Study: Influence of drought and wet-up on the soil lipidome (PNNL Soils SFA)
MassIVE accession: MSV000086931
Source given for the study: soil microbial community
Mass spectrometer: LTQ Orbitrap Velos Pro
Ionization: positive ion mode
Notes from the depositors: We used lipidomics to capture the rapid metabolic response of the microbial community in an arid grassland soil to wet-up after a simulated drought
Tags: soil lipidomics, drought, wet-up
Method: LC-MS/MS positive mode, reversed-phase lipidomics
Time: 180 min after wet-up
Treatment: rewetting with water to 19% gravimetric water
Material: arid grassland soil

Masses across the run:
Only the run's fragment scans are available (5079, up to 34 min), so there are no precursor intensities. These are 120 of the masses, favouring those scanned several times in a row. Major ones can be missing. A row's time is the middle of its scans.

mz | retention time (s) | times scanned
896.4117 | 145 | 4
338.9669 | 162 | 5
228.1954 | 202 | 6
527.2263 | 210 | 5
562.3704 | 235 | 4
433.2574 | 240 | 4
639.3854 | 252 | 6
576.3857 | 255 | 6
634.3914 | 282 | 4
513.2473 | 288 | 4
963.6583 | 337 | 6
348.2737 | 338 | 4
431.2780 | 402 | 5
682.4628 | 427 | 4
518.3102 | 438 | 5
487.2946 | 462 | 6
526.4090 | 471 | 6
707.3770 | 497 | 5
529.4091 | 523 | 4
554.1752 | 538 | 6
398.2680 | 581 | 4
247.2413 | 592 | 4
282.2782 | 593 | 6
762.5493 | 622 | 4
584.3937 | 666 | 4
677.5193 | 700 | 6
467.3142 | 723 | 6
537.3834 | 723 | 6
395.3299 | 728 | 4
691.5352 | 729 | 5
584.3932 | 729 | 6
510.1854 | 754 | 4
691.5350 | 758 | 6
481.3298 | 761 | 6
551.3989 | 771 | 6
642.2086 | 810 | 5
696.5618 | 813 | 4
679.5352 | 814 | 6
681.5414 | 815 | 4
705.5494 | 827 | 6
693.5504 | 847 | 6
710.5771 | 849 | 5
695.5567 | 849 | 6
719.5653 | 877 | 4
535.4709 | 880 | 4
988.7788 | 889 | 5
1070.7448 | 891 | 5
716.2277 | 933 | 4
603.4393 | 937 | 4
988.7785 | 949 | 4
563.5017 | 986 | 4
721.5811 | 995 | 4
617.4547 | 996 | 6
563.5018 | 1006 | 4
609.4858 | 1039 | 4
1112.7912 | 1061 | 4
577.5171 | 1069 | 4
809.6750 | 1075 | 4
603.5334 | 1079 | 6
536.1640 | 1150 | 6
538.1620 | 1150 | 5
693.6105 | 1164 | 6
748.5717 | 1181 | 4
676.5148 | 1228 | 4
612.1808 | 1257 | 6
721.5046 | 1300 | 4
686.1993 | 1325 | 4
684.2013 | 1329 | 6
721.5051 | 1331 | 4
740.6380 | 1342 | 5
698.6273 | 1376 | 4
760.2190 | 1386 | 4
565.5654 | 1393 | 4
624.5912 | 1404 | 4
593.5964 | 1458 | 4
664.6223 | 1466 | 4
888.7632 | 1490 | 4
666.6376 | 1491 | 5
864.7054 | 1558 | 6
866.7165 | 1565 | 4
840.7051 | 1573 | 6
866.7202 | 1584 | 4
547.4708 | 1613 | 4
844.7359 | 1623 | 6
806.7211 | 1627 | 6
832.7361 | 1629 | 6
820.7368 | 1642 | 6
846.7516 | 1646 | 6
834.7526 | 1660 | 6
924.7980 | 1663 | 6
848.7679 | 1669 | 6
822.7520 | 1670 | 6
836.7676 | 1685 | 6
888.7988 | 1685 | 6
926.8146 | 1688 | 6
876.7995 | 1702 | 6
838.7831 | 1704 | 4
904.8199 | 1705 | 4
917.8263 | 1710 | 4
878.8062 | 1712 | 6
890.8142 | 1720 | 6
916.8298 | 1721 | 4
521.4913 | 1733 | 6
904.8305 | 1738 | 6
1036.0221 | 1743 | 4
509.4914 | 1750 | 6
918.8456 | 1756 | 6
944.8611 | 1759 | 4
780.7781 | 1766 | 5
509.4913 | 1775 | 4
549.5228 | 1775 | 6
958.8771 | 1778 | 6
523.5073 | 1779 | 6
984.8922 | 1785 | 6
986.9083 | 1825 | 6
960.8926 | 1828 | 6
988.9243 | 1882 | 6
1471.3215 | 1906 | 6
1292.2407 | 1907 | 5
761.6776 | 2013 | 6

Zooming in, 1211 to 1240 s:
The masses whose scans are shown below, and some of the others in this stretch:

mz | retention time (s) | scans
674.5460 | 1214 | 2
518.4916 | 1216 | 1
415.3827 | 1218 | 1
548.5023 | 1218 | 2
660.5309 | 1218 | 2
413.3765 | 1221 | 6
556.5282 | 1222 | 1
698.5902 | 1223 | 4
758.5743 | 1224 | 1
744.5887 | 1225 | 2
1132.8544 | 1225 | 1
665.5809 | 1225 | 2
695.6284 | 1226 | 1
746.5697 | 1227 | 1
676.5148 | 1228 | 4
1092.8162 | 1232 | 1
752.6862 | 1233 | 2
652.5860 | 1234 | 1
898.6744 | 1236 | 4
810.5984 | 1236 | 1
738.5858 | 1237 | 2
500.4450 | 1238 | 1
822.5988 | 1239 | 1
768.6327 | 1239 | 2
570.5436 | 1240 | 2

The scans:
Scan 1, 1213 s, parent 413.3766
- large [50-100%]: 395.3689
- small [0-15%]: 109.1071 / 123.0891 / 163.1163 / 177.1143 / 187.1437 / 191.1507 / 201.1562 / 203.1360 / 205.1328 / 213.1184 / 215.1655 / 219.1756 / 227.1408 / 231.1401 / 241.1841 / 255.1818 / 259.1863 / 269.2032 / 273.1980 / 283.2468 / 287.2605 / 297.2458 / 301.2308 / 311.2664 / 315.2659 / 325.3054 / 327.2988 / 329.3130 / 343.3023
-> Ion formula probably C29H49O+.

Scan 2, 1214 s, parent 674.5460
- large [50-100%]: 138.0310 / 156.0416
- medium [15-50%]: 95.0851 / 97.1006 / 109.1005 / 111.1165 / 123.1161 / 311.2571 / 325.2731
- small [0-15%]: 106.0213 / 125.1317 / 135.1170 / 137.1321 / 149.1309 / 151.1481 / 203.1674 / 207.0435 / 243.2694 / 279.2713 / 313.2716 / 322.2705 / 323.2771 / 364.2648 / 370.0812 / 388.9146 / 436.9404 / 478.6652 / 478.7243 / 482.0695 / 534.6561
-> Likely formula C38H76NO6P ([M+H]+, ion C38H77NO6P+).
Peaks:
- 325.2731 C20H37O3+
- 311.2571 C19H35O3+
- 156.0416 C3H11NO4P+
- 151.1481 C11H19+
- 138.0310 C3H9NO3P+
- 137.1321 C10H17+
- 135.1170 C10H15+
- 125.1317 C9H17+
- 123.1161 C9H15+
- 111.1165 C8H15+
- 109.1005 C8H13+
- 97.1006 C7H13+
- 95.0851 C7H11+

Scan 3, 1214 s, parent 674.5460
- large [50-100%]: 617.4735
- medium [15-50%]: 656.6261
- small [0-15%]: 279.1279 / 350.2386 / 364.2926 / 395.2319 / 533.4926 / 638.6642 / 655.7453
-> Ion formula probably C38H77NO6P+. A better scan would help confirm this.

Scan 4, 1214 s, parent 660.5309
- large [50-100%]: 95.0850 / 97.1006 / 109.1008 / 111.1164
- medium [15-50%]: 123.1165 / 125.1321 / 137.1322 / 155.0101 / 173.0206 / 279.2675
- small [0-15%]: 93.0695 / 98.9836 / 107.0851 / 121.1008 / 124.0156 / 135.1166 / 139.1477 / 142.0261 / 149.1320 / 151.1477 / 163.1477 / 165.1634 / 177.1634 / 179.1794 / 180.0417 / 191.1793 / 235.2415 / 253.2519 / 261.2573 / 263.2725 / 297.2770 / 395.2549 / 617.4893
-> Ion formula probably C37H75NO6P+.
Peaks:
- 395.2549 C19H40O6P+
- 279.2675 C19H35O+
- 263.2725 C19H35+
- 261.2573 C19H33+
- 180.0417 C5H11NO4P+
- 179.1794 C13H23+
- 173.0206 C3H10O6P+
- 165.1634 C12H21+
- 163.1477 C12H19+
- 155.0101 C3H8O5P+
- 151.1477 C11H19+
- 149.1320 C11H17+
- 142.0261 C2H9NO4P+
- 139.1477 C10H19+
- 137.1322 C10H17+
- 135.1166 C10H15+
- 125.1321 C9H17+
- 123.1165 C9H15+
- 121.1008 C9H13+
- 111.1164 C8H15+
- 109.1008 C8H13+
- 98.9836 H4O4P+
- 97.1006 C7H13+
- 95.0850 C7H11+

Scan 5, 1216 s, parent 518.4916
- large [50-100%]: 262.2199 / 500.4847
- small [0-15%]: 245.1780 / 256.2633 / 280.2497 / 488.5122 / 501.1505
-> Ion formula probably C34H64NO2+. A better scan would help confirm this. Some main peaks are unassigned, so the spectrum may be mixed.

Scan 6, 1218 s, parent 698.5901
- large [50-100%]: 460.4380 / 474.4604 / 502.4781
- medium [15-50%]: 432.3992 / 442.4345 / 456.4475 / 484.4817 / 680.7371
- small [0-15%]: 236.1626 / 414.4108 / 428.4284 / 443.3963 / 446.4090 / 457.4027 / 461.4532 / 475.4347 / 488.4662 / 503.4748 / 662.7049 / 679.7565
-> Ion formula C41H80NO7+; adduct and structure open. A better scan would help confirm this.

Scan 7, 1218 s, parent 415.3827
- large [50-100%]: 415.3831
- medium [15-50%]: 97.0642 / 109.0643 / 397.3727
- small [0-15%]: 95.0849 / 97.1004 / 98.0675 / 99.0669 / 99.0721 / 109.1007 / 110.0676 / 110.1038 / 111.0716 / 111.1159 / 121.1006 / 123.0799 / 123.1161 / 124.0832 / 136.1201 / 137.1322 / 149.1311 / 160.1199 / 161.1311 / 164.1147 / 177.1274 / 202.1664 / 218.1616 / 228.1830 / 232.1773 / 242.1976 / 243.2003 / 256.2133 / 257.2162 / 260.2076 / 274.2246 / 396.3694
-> Precursor loses H2O to 397.3727. Fragments with one fitting formula: 123.0799 C8H11O+, 109.1007 C8H13+, 109.0643 C7H9O+, 95.0849 C7H11+.

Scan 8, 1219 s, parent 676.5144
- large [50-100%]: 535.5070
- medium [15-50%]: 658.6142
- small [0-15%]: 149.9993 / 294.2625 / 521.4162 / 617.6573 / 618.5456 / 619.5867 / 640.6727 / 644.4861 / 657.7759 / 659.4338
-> Likely inorganic or metal-containing ion. A better scan would help confirm this.

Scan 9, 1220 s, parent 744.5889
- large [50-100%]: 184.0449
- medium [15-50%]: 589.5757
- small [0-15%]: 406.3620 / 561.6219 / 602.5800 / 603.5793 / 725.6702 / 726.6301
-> Ion formula probably C42H83NO7P+. A better scan would help confirm this.

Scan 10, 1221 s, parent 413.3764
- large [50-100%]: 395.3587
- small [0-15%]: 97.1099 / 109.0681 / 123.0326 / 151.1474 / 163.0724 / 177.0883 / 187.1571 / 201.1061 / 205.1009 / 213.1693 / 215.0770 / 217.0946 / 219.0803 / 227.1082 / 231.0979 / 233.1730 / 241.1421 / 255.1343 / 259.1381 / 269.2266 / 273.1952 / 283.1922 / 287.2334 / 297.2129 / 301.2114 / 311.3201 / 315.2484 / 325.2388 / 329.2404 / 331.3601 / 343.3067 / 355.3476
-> Ion formula probably C29H49O+. Some main peaks are unassigned, so the spectrum may be mixed.

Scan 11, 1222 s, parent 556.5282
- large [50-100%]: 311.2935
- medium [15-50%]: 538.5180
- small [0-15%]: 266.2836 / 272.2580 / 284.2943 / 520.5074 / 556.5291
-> Likely formula C34H69NO4 ([M+H]+, ion C34H70NO4+).
Peaks:
- 556.5291 C34H70NO4+ (precursor)
- 538.5180 C34H68NO3+
- 520.5074 C34H66NO2+
- 311.2935 C20H39O2+
- 284.2943 C18H38NO+
- 266.2836 C18H36N+

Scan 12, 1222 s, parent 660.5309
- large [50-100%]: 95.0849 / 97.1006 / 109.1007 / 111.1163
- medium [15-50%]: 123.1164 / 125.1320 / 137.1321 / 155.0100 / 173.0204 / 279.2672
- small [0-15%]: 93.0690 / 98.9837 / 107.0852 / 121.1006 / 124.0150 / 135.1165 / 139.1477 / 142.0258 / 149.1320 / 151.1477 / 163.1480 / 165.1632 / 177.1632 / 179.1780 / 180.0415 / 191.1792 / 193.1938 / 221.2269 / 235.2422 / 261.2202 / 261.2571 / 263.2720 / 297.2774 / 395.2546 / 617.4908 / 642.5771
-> Ion formula probably C37H75NO6P+. Likely class: Glycerophospholipids.
Peaks:
- 617.4908 C35H70O6P+
- 395.2546 C19H40O6P+
- 279.2672 C19H35O+
- 263.2720 C19H35+
- 261.2571 C19H33+
- 180.0415 C5H11NO4P+
- 179.1780 C13H23+
- 173.0204 C3H10O6P+
- 165.1632 C12H21+
- 163.1480 C12H19+
- 155.0100 C3H8O5P+
- 151.1477 C11H19+
- 149.1320 C11H17+
- 142.0258 C2H9NO4P+
- 139.1477 C10H19+
- 137.1321 C10H17+
- 135.1165 C10H15+
- 125.1320 C9H17+
- 123.1164 C9H15+
- 121.1006 C9H13+
- 111.1163 C8H15+
- 109.1007 C8H13+
- 98.9837 H4O4P+
- 97.1006 C7H13+
- 95.0849 C7H11+

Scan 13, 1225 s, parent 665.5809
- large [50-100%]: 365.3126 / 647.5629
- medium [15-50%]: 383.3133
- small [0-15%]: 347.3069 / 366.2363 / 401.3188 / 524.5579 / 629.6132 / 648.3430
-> Ion formula C40H77N2O5+; adduct and structure open. A better scan would help confirm this.

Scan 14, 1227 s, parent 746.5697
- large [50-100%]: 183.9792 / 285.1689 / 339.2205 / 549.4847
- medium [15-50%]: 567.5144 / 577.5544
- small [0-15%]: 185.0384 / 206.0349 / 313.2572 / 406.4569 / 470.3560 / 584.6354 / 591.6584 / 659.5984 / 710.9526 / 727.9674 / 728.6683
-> Ion formula probably C41H81NO8P+. A better scan would help confirm this.
Peaks:
- 577.5544 C38H73O3+
- 567.5144 C39H67O2+
- 549.4847 C35H65O4+
- 285.1689 C15H25O5+

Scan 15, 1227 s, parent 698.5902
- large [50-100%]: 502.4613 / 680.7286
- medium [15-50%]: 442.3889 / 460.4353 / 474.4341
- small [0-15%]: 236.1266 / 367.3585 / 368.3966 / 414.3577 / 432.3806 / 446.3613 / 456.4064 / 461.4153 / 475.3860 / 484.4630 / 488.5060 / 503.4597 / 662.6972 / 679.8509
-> Ion formula C41H80NO7+; adduct and structure open. A better scan would help confirm this.

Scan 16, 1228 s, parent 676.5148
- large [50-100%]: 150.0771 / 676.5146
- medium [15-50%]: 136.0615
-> Likely inorganic or metal-containing ion. A better scan would help confirm this.

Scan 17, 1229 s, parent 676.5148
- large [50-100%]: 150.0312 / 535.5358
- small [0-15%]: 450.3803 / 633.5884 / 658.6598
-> Likely inorganic or metal-containing ion.

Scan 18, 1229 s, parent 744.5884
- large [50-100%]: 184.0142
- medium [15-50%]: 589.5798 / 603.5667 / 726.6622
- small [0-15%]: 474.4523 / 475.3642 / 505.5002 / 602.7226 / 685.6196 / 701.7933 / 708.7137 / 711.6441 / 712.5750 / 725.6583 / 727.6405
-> Ion formula probably C42H83NO7P+.

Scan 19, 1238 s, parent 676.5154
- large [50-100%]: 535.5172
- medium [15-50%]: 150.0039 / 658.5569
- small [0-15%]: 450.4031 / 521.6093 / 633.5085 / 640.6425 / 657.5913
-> Likely inorganic or metal-containing ion. A better scan would help confirm this.

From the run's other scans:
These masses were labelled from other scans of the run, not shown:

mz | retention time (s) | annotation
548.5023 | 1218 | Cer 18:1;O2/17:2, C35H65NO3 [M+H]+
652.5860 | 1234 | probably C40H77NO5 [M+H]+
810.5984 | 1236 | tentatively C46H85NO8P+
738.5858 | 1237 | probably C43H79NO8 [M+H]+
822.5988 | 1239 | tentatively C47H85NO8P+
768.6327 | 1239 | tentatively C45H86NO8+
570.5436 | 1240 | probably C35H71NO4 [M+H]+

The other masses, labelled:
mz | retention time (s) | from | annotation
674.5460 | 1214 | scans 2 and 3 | probably C38H76NO6P [M+H]+
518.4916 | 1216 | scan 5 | tentatively C34H64NO2+ (the spectrum may be mixed)
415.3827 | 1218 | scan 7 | unknown
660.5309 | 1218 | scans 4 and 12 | tentatively C37H75NO6P+
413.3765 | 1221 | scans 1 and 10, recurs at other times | tentatively C29H49O+ (perhaps background, or a peak's tail)
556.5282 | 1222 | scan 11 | probably C34H69NO4 [M+H]+
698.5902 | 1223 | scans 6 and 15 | probably C41H80NO7+
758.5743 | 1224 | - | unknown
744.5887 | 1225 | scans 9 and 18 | tentatively C42H83NO7P+
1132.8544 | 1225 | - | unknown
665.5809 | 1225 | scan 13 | probably C40H77N2O5+
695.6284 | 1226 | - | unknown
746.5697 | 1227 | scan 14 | tentatively C41H81NO8P+
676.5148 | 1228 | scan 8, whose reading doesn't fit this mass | unknown
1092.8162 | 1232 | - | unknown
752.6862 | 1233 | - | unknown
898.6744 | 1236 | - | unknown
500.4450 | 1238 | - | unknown